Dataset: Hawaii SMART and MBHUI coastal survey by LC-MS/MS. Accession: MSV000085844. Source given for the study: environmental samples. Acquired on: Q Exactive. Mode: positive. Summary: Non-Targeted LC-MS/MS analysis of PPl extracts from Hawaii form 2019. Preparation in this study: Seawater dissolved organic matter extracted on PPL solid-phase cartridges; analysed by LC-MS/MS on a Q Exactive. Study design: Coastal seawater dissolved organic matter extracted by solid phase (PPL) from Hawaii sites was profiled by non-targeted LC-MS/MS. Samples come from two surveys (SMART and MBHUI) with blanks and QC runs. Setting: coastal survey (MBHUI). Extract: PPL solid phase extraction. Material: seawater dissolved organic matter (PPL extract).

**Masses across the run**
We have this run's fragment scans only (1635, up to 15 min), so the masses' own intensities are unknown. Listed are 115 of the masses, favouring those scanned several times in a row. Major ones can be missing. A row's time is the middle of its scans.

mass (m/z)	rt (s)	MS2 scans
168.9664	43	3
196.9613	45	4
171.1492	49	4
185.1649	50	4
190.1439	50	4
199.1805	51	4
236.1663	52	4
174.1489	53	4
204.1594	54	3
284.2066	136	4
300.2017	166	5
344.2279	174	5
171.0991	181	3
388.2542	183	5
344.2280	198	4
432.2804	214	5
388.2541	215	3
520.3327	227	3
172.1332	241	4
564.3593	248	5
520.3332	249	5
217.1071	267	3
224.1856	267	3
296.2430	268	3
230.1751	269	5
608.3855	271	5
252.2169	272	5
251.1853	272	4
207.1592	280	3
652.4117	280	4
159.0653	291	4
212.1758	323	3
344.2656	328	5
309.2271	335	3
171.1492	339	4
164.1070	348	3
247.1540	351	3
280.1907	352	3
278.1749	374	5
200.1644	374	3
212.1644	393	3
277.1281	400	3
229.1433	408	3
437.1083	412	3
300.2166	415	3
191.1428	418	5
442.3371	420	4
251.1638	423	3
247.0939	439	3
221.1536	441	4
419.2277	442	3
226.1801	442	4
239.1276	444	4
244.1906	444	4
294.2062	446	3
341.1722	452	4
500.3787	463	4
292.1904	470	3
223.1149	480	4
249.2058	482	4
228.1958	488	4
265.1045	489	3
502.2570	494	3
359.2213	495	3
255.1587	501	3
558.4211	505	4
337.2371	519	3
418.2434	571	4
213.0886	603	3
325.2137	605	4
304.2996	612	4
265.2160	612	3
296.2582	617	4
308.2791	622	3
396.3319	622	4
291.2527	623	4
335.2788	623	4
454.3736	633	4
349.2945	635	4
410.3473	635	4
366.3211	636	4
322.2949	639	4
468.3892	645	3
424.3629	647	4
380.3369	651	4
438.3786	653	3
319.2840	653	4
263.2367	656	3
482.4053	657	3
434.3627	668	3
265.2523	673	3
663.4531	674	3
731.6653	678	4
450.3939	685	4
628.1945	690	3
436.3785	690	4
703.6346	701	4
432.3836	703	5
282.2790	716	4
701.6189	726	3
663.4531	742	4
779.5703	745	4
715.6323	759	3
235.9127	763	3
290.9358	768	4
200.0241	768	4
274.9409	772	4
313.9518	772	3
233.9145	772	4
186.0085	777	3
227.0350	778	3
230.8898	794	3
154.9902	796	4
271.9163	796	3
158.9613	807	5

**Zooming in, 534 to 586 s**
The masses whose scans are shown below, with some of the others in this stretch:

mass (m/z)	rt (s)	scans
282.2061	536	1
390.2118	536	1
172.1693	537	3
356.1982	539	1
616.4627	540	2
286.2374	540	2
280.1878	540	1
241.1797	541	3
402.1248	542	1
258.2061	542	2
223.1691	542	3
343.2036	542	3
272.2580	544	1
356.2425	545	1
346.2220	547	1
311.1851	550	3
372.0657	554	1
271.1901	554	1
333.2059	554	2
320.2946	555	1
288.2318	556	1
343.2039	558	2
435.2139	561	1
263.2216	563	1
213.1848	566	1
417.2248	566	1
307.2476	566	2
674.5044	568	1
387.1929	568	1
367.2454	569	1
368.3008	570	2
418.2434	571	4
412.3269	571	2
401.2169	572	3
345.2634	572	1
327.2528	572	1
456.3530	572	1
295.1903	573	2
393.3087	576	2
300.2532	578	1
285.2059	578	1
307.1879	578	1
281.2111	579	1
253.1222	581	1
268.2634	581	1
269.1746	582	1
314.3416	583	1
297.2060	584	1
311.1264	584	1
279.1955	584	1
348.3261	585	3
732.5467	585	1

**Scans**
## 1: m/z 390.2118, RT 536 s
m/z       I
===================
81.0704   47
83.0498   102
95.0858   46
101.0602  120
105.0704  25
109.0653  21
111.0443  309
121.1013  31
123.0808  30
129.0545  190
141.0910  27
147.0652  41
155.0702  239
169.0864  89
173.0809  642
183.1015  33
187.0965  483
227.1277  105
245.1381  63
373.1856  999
C18H32NO8+; most likely C18H28O8 as [M+NH4]+. No structure assigned.
Assigned peaks:
  81.0704 C6H9+
  83.0498 C5H7O+
  95.0858 C7H11+
  101.0602 C5H9O2+
  111.0443 C6H7O2+
  129.0545 C6H9O3+
  147.0652 C6H11O4+
  155.0702 C8H11O3+
  169.0864 C9H13O3+
  173.0809 C8H13O4+
  187.0965 C9H15O4+
  227.1277 C12H19O4+
  245.1381 C12H21O5+
  373.1856 C18H29O8+ (NH3 lost)
Ranked candidates for C18H28O8 [M+NH4]+:
  CC1COC(=O)CCCCC(=O)OC(C)COC(=O)CCCCC(=O)O1 (in silico), p=0.06
  O=C1CCCCC(=O)OCCCOC(=O)CCCCC(=O)OCCCO1 (in silico), p=0.04
  other, p=0.90

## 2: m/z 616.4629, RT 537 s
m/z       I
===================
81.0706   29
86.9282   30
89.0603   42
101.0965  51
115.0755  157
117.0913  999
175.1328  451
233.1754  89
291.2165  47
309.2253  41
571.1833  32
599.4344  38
PPG (10), CC(O)COC(C)COC(C)COC(C)COC(C)COC(C)COC(C)COC(C)COC(C)COC(C)CO or a close isomer (C30H62O11, [M+NH4]+). Class: Organooxygen compounds.
Assigned peaks:
  89.0603 C4H9O2+
  101.0965 C6H13O+
  115.0755 C6H11O2+
  117.0913 C6H13O2+
  175.1328 C9H19O3+
  233.1754 C12H25O4+
  291.2165 C15H31O5+
Ranked candidates for C30H62O11 [M+NH4]+:
  PPG (10), CC(O)COC(C)COC(C)COC(C)COC(C)COC(C)COC(C)COC(C)COC(C)COC(C)CO, p=0.48
  CC(O)COC(C)COC(C)COC(C)COC(C)COCC(C)OCC(C)OCC(C)OCC(C)OCC(C)O, p=0.10
  other, p=0.42

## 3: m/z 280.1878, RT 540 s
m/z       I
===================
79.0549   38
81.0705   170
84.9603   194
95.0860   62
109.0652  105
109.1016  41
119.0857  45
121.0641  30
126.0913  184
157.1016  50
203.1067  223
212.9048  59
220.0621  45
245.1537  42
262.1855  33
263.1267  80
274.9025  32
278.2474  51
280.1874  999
The ion is C14H27NNaO3+. This ion alone may not settle the call.

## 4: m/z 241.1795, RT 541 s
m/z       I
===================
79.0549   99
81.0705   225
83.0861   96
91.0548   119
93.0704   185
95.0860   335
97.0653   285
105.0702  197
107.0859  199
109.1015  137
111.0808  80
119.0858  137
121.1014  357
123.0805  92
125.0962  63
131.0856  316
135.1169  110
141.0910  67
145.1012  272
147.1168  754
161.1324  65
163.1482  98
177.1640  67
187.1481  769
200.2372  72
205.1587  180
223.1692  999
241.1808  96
Tentatively the lipid FA 14:2;O (C14H24O3, [M+H]+).
Assigned peaks:
  79.0549 C6H7+
  81.0705 C6H9+
  83.0861 C6H11+
  91.0548 C7H7+
  93.0704 C7H9+
  95.0860 C7H11+
  97.0653 C6H9O+
  105.0702 C8H9+
  107.0859 C8H11+
  109.1015 C8H13+
  111.0808 C7H11O+
  119.0858 C9H11+
  121.1014 C9H13+
  123.0805 C8H11O+
  125.0962 C8H13O+
  131.0856 C10H11+
  135.1169 C10H15+
  141.0910 C8H13O2+
  145.1012 C11H13+
  147.1168 C11H15+
  161.1324 C12H17+
  163.1482 C12H19+ (C2H6O3 lost)
  177.1640 C13H21+ (CH2O2 + H2O lost)
  187.1481 C14H19+ (3 H2O lost)
  205.1587 C14H21O+ (2 H2O lost)
  223.1692 C14H23O2+ (H2O lost)
  241.1808 C14H25O3+ (precursor)

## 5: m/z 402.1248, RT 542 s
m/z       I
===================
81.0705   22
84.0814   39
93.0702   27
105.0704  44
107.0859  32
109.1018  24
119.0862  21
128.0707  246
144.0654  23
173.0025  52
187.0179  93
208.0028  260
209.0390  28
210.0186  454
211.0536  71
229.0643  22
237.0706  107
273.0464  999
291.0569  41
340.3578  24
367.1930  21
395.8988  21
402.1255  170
Tentative composition C17H25ClN3O4S+.
Assigned peaks:
  105.0704 C8H9+
  128.0707 C6H10NO2+
  173.0025 C5H5N2O3S+
  211.0536 C9H11N2O2S+
  273.0464 C11H14ClN2O2S+
  291.0569 C11H16ClN2O3S+
  402.1255 C17H25ClN3O4S+ (precursor)

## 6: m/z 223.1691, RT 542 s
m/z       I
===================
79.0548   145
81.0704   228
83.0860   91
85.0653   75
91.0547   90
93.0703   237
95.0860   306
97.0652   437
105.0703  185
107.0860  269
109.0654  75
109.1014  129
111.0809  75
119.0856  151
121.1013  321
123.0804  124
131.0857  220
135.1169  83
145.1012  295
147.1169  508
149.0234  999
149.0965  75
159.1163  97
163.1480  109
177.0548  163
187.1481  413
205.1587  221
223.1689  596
Elutes with scan 4, and together they fit one molecule, C14H24O3, as [M+H]+ there and [M+H-H2O]+ here. That would make the ion C14H23O2+.
Assigned peaks:
  79.0548 C6H7+
  81.0704 C6H9+
  83.0860 C6H11+
  85.0653 C5H9O+
  91.0547 C7H7+
  93.0703 C7H9+
  95.0860 C7H11+
  97.0652 C6H9O+
  105.0703 C8H9+
  107.0860 C8H11+
  109.0654 C7H9O+
  109.1014 C8H13+
  111.0809 C7H11O+
  119.0856 C9H11+
  121.1013 C9H13+
  123.0804 C8H11O+
  135.1169 C10H15+ (C4H8O2 lost)
  145.1012 C11H13+
  147.1169 C11H15+ (C3H8O2 lost)
  149.0965 C10H13O+ (C4H10O lost)
  159.1163 C12H15+
  163.1480 C12H19+ (C2H4O2 lost)
  187.1481 C14H19+ (2 H2O lost)
  205.1587 C14H21O+ (H2O lost)
  223.1689 C14H23O2+ (precursor)

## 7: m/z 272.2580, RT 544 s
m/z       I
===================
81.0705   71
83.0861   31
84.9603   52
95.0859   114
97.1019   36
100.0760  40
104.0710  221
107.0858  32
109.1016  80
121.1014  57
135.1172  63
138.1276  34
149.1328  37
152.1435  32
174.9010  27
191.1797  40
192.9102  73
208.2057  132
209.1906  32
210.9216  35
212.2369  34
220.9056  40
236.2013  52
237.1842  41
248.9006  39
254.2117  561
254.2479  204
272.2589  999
The ion is C16H34NO2+.
Assigned peaks:
  81.0705 C6H9+
  83.0861 C6H11+
  95.0859 C7H11+
  97.1019 C7H13+
  100.0760 C5H10NO+
  104.0710 C4H10NO2+
  107.0858 C8H11+
  109.1016 C8H13+
  121.1014 C9H13+
  135.1172 C10H15+
  138.1276 C9H16N+
  149.1328 C11H17+
  191.1797 C14H23+
  208.2057 C14H26N+
  209.1906 C14H25O+
  212.2369 C14H30N+ (C2H4O2 lost)
  254.2479 C16H32NO+ (H2O lost)
  272.2589 C16H34NO2+ (precursor)

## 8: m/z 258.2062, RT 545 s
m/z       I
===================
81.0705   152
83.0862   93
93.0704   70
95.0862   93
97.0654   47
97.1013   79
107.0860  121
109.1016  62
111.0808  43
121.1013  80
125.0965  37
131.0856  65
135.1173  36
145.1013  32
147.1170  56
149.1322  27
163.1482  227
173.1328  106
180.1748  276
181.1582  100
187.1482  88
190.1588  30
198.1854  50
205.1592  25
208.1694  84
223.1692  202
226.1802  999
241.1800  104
Appears at about the same time as scan 4, and together they fit one molecule, C14H24O3, as [M+H]+ there and [M+NH4]+ here. That would make the ion C14H28NO3+.
Assigned peaks:
  81.0705 C6H9+
  83.0862 C6H11+
  93.0704 C7H9+
  95.0862 C7H11+
  97.0654 C6H9O+
  97.1013 C7H13+
  107.0860 C8H11+
  109.1016 C8H13+
  111.0808 C7H11O+
  121.1013 C9H13+
  131.0856 C10H11+
  147.1170 C11H15+
  163.1482 C12H19+
  173.1328 C13H17+
  180.1748 C12H22N+ (C2H6O3 lost)
  181.1582 C12H21O+ (C2H7NO2 lost)
  187.1482 C14H19+
  198.1854 C12H24NO+ (C2H4O2 lost)
  208.1694 C13H22NO+
  223.1692 C14H23O2+ (H2O + NH3 lost)
  226.1802 C13H24NO2+ (CH4O lost)
  241.1800 C14H25O3+ (NH3 lost)

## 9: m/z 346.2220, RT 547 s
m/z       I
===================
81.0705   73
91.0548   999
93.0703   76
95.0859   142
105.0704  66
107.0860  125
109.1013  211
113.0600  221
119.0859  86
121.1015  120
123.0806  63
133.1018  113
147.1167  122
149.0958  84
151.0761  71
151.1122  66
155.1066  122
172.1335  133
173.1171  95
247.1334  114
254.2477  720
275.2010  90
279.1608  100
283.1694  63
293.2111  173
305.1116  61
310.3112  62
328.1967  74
Tentative composition C17H32NO6+. A better scan would help confirm this.
Assigned peaks:
  81.0705 C6H9+
  91.0548 C7H7+
  93.0703 C7H9+
  95.0859 C7H11+
  105.0704 C8H9+
  107.0860 C8H11+
  109.1013 C8H13+
  113.0600 C6H9O2+
  119.0859 C9H11+
  121.1015 C9H13+
  123.0806 C8H11O+
  133.1018 C10H13+
  147.1167 C11H15+
  149.0958 C10H13O+
  151.0761 C9H11O2+
  151.1122 C10H15O+
  155.1066 C9H15O2+
  172.1335 C9H18NO2+
  173.1171 C9H17O3+
  247.1334 C15H19O3+
  279.1608 C16H23O4+

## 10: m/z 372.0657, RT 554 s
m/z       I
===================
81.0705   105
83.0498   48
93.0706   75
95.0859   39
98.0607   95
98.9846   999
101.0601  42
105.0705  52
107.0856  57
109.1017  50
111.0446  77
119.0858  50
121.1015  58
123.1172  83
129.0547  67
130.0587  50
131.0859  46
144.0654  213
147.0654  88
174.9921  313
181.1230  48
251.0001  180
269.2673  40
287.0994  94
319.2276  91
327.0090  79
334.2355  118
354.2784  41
Fragments with one fitting formula: 144.0654 C6H10NO3+, 129.0547 C6H9O3+, 123.1172 C9H15+, 121.1015 C9H13+, 119.0858 C9H11+, 111.0446 C6H7O2+, 109.1017 C8H13+, 107.0856 C8H11+, 105.0705 C8H9+, 98.0607 C5H8NO+, 93.0706 C7H9+, 81.0705 C6H9+.

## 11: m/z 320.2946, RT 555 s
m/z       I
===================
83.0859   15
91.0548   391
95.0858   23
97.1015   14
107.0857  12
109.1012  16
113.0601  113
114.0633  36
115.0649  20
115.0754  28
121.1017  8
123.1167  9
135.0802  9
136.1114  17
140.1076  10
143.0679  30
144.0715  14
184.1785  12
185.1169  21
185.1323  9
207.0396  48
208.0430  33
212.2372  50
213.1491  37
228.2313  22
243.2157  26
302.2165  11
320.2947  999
[M]+ of C21H38NO; a weak lead is benzyl-(2-hydroxydodecyl)-dimethylazanium, CCCCCCCCCCC(O)C[N+](C)(C)Cc1ccccc1 or something close to it. Class: Benzene and substituted derivatives.
Assigned peaks:
  91.0548 C7H7+
  95.0858 C7H11+
  212.2372 C14H30N+
  320.2947 C21H38NO+ (precursor)

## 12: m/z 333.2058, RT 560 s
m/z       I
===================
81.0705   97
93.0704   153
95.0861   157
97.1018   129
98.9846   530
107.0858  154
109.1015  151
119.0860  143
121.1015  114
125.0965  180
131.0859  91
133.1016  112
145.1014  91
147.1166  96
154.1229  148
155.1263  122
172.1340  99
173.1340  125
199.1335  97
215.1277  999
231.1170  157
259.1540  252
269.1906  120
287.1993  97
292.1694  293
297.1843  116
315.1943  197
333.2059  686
The ion is C20H29O4+.
Assigned peaks:
  81.0705 C6H9+
  93.0704 C7H9+
  95.0861 C7H11+
  97.1018 C7H13+
  107.0858 C8H11+
  109.1015 C8H13+
  119.0860 C9H11+
  121.1015 C9H13+
  125.0965 C8H13O+
  131.0859 C10H11+
  133.1016 C10H13+
  145.1014 C11H13+
  147.1166 C11H15+
  199.1335 C11H19O3+
  215.1277 C11H19O4+
  231.1170 C18H15+
  269.1906 C19H25O+ (CH2O2 + H2O lost)
  333.2059 C20H29O4+ (precursor)

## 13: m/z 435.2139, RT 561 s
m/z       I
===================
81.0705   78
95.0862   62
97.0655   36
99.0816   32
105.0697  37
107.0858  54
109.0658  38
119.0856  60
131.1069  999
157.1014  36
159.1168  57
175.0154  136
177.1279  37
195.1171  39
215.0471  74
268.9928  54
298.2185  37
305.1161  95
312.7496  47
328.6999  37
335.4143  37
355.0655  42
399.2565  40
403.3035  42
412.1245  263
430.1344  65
Ranked ion formulas (unconfirmed): C25H32NaO5+ 0.29. Fragments with one fitting formula: 159.1168 C12H15+, 131.1069 C7H15O2+, 119.0856 C9H11+, 107.0858 C8H11+, 95.0862 C7H11+, 81.0705 C6H9+.

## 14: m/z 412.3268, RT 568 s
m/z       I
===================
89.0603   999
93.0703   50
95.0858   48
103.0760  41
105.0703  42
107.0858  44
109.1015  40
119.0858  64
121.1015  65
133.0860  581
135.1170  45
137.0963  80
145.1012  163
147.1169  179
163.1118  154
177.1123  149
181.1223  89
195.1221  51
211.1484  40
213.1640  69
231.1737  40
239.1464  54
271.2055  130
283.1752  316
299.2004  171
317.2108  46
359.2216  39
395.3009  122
[M+NH4]+ of C20H42O7; a weak lead is CCCCCCCCOCCOCCOCCOCCOCCOCCO or something close to it. Class: Organooxygen compounds.
Assigned peaks:
  89.0603 C4H9O2+
  93.0703 C7H9+
  95.0858 C7H11+
  103.0760 C5H11O2+
  105.0703 C8H9+
  107.0858 C8H11+
  109.1015 C8H13+
  119.0858 C9H11+
  121.1015 C9H13+
  133.0860 C6H13O3+
  135.1170 C10H15+
  137.0963 C9H13O+
  145.1012 C11H13+
  147.1169 C11H15+
  163.1118 C11H15O+
  177.1123 C8H17O4+
  181.1223 C11H17O2+
  211.1484 C16H19+
  213.1640 C16H21+
  283.1752 C12H27O7+
  395.3009 C20H43O7+ (NH3 lost)
Ranked candidates for C20H42O7 [M+NH4]+:
  CCCCCCCCOCCOCCOCCOCCOCCOCCO, p=0.43
  CCCCC(CC)COCCOCCOCCOCCOCCOCCO, p=0.03
  other, p=0.54

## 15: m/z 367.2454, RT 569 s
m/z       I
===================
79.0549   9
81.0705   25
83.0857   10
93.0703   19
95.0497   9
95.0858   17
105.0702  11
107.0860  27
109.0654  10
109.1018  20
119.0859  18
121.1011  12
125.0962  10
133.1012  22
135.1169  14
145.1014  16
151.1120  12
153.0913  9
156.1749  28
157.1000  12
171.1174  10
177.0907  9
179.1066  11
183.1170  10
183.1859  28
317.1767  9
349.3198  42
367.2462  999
Tentative composition C19H36NaO5+.
Assigned peaks:
  79.0549 C6H7+
  81.0705 C6H9+
  83.0857 C6H11+
  93.0703 C7H9+
  95.0497 C6H7O+
  95.0858 C7H11+
  105.0702 C8H9+
  107.0860 C8H11+
  109.0654 C7H9O+
  109.1018 C8H13+
  119.0859 C9H11+
  121.1011 C9H13+
  125.0962 C8H13O+
  133.1012 C10H13+
  135.1169 C10H15+
  145.1014 C11H13+
  151.1120 C10H15O+
  153.0913 C9H13O2+
  171.1174 C13H15+
  177.0907 C11H13O2+
  179.1066 C11H15O2+
  183.1170 C14H15+
  367.2462 C19H36NaO5+ (precursor)
Ranked candidates for C19H36O5 [M+Na]+:
  bempedoic acid, CC(C)(CCCCCC(O)CCCCCC(C)(C)C(=O)O)C(=O)O, p=0.15
  other, p=0.85

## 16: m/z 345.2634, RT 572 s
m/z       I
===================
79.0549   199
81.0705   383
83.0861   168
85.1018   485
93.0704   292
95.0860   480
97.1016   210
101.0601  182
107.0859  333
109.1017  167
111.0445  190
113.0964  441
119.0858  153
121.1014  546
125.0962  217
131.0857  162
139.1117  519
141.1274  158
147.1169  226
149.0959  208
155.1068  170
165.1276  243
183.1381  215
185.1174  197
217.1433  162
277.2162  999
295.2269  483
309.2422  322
Tentatively the lipid FA 18:1;O3 methyl ester (C19H36O5, [M+H]+).
Assigned peaks:
  79.0549 C6H7+
  81.0705 C6H9+
  83.0861 C6H11+
  85.1018 C6H13+
  93.0704 C7H9+
  95.0860 C7H11+
  97.1016 C7H13+
  101.0601 C5H9O2+
  107.0859 C8H11+
  109.1017 C8H13+
  111.0445 C6H7O2+
  113.0964 C7H13O+
  119.0858 C9H11+
  121.1014 C9H13+
  125.0962 C8H13O+
  131.0857 C10H11+
  139.1117 C9H15O+
  141.1274 C9H17O+
  147.1169 C11H15+
  149.0959 C10H13O+
  155.1068 C9H15O2+
  165.1276 C11H17O+
  183.1381 C11H19O2+
  185.1174 C10H17O3+
  217.1433 C11H21O4+
  277.2162 C18H29O2+
  295.2269 C18H31O3+
  309.2422 C19H33O3+ (2 H2O lost)

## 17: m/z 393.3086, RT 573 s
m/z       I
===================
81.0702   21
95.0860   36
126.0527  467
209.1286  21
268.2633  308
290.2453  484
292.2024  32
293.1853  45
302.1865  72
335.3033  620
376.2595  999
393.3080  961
Tentative composition C21H42N2NaO3+. A better scan would help confirm this.
Assigned peaks:
  126.0527 C4H9NNaO2+
  268.2633 C17H34NO+
  290.2453 C17H33NNaO+
  293.1853 C14H26N2NaO3+
  335.3033 C19H40N2NaO+ (C2H2O2 lost)
  393.3080 C21H42N2NaO3+ (precursor)

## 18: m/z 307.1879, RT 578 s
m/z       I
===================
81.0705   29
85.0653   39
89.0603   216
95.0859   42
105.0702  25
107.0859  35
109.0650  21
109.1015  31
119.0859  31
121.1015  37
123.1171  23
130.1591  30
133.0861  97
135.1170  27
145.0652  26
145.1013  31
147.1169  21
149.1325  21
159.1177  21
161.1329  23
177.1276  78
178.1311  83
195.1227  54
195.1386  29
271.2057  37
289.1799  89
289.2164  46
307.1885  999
Tentative composition C16H28NaO4+.
Assigned peaks:
  81.0705 C6H9+
  85.0653 C5H9O+
  95.0859 C7H11+
  105.0702 C8H9+
  107.0859 C8H11+
  109.0650 C7H9O+
  109.1015 C8H13+
  119.0859 C9H11+
  121.1015 C9H13+
  123.1171 C9H15+
  135.1170 C10H15+
  145.0652 C10H9O+
  145.1013 C11H13+
  147.1169 C11H15+
  149.1325 C11H17+
  159.1177 C12H15+
  161.1329 C12H17+
  177.1276 C12H17O+
  195.1386 C12H19O2+
  307.1885 C16H28NaO4+ (precursor)

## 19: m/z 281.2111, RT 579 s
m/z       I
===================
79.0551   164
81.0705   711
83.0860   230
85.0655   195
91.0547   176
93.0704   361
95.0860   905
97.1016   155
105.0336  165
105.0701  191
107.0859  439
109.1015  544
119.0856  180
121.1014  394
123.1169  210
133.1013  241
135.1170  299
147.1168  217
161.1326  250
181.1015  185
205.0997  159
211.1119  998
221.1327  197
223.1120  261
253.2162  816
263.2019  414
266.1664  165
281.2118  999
The ion is C17H29O3+.
Assigned peaks:
  79.0551 C6H7+
  81.0705 C6H9+
  83.0860 C6H11+
  85.0655 C5H9O+
  91.0547 C7H7+
  93.0704 C7H9+
  95.0860 C7H11+
  97.1016 C7H13+
  105.0336 C7H5O+
  105.0701 C8H9+
  107.0859 C8H11+
  109.1015 C8H13+
  119.0856 C9H11+
  121.1014 C9H13+
  123.1169 C9H15+
  133.1013 C10H13+
  135.1170 C10H15+
  147.1168 C11H15+
  161.1326 C12H17+
  253.2162 C16H29O2+ (CO lost)
  263.2019 C17H27O2+ (H2O lost)
  281.2118 C17H29O3+ (precursor)

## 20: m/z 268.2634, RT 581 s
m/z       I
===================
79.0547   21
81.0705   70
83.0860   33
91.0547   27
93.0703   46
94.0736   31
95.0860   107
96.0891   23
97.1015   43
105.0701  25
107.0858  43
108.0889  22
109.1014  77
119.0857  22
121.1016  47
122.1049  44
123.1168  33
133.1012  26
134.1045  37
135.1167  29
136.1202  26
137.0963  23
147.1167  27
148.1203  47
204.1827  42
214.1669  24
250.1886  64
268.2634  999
Tentative composition C17H34NO+.
Assigned peaks:
  79.0547 C6H7+
  81.0705 C6H9+
  83.0860 C6H11+
  91.0547 C7H7+
  93.0703 C7H9+
  95.0860 C7H11+
  97.1015 C7H13+
  105.0701 C8H9+
  107.0858 C8H11+
  109.1014 C8H13+
  119.0857 C9H11+
  121.1016 C9H13+
  123.1168 C9H15+
  133.1012 C10H13+
  135.1167 C10H15+
  137.0963 C9H13O+
  147.1167 C11H15+
  268.2634 C17H34NO+ (precursor)

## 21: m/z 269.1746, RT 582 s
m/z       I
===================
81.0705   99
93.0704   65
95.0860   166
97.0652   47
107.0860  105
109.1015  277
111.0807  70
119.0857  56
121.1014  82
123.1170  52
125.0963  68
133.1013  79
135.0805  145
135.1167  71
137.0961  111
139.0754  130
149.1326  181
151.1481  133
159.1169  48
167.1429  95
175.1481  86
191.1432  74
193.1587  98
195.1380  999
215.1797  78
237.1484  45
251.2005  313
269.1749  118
C15H25O4+; most likely C15H24O4 as [M+H]+. No structure assigned.
Assigned peaks:
  81.0705 C6H9+
  93.0704 C7H9+
  95.0860 C7H11+
  97.0652 C6H9O+
  107.0860 C8H11+
  109.1015 C8H13+
  111.0807 C7H11O+
  119.0857 C9H11+
  121.1014 C9H13+
  123.1170 C9H15+
  125.0963 C8H13O+
  133.1013 C10H13+
  135.0805 C9H11O+
  135.1167 C10H15+
  137.0961 C9H13O+
  139.0754 C8H11O2+
  149.1326 C11H17+
  151.1481 C11H19+
  159.1169 C12H15+
  167.1429 C11H19O+
  175.1481 C13H19+ (C2H6O4 lost)
  191.1432 C13H19O+ (C2H6O3 lost)
  193.1587 C13H21O+ (C2H4O3 lost)
  195.1380 C12H19O2+ (C3H6O2 lost)
  237.1484 C14H21O3+ (CH4O lost)
  269.1749 C15H25O4+ (precursor)

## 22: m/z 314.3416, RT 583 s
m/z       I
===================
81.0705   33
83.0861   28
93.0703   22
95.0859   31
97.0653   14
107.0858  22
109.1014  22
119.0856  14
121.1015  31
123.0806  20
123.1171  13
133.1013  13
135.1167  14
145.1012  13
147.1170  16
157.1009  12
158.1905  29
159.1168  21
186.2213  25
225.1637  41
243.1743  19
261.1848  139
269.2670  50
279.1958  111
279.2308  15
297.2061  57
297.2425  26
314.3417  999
The ion is C20H44NO+. A better scan would help confirm this.

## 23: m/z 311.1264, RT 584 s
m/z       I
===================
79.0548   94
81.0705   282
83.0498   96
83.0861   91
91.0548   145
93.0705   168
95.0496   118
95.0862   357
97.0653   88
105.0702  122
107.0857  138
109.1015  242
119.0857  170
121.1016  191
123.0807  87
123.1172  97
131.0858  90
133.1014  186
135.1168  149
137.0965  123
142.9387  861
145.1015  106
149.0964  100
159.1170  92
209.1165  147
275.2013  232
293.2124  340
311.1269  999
Fragments with one fitting formula: 159.1170 C12H15+, 149.0964 C10H13O+, 145.1015 C11H13+, 137.0965 C9H13O+, 135.1168 C10H15+, 133.1014 C10H13+, 131.0858 C10H11+, 123.1172 C9H15+, 123.0807 C8H11O+, 121.1016 C9H13+, 119.0857 C9H11+, 109.1015 C8H13+, 107.0857 C8H11+, 105.0702 C8H9+, 97.0653 C6H9O+, 95.0862 C7H11+, 95.0496 C6H7O+, 93.0705 C7H9+, 91.0548 C7H7+, 83.0861 C6H11+, 83.0498 C5H7O+, 81.0705 C6H9+, 79.0548 C6H7+.

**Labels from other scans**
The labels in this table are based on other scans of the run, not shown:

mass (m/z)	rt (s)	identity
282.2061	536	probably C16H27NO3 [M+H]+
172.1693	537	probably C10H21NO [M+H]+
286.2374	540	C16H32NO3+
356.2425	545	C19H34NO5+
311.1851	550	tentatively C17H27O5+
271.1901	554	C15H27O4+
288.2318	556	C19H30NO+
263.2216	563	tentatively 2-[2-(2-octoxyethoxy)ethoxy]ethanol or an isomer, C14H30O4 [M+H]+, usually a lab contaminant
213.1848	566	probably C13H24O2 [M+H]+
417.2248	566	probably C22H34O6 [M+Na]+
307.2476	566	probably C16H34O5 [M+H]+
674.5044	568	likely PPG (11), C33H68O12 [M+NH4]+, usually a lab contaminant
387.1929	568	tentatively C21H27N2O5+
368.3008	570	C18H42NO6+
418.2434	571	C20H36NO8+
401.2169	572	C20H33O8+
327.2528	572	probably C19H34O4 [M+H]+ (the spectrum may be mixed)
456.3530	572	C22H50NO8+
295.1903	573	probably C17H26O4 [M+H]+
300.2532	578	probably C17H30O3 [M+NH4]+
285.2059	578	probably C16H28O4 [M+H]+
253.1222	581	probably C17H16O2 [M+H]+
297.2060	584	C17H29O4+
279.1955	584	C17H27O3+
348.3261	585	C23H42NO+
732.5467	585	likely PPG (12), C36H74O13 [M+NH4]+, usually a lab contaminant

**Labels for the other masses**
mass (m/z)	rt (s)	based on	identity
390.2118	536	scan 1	probably C18H28O8 [M+NH4]+
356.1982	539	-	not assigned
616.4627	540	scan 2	PPG (10) or an isomer, C30H62O11 [M+NH4]+, usually a lab contaminant
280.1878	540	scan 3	probably C14H27NNaO3+
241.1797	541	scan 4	tentatively FA 14:2;O, C14H24O3 [M+H]+
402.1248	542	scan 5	tentatively C17H25ClN3O4S+
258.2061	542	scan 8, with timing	probably [M+NH4]+ of the molecule that gives 241.1797 (tentatively FA 14:2;O)
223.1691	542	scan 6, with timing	probably [M+H-H2O]+ of the molecule that gives 241.1797 (tentatively FA 14:2;O)
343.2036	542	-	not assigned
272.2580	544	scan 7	C16H34NO2+
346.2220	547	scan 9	tentatively C17H32NO6+
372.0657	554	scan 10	not assigned
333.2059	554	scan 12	C20H29O4+
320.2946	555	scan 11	tentatively benzyl-(2-hydroxydodecyl)-dimethylazanium or an isomer, C21H38NO [M]+, usually a lab contaminant
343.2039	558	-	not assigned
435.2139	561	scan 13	not assigned
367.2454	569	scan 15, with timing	probably [M+Na]+ of the molecule that gives 345.2634 (tentatively FA 18:1;O3 methyl ester)
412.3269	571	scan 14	tentatively CCCCCCCCOCCOCCOCCOCCOCCOCCO or an isomer, C20H42O7 [M+NH4]+, usually a lab contaminant
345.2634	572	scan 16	tentatively FA 18:1;O3 methyl ester, C19H36O5 [M+H]+
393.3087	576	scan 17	tentatively C21H42N2NaO3+
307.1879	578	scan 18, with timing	probably [M+Na]+ of the molecule that gives 285.2059 (C16H28O4)
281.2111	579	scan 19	C17H29O3+
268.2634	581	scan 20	tentatively C17H34NO+
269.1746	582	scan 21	probably C15H24O4 [M+H]+
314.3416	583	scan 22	probably C20H44NO+
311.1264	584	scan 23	not assigned

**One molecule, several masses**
- At 541 s, 3 masses probably come from one molecule, tentatively FA 14:2;O (C14H24O3): 241.1797 [M+H]+, 258.2061 [M+NH4]+ and 223.1691 [M+H-H2O]+.
- At 572 s, 2 masses probably come from one molecule, tentatively FA 18:1;O3 methyl ester (C19H36O5): 345.2634 [M+H]+ and 367.2454 [M+Na]+.
- At 578 s, 2 masses probably come from one molecule, C16H28O4: 285.2059 [M+H]+ and 307.1879 [M+Na]+.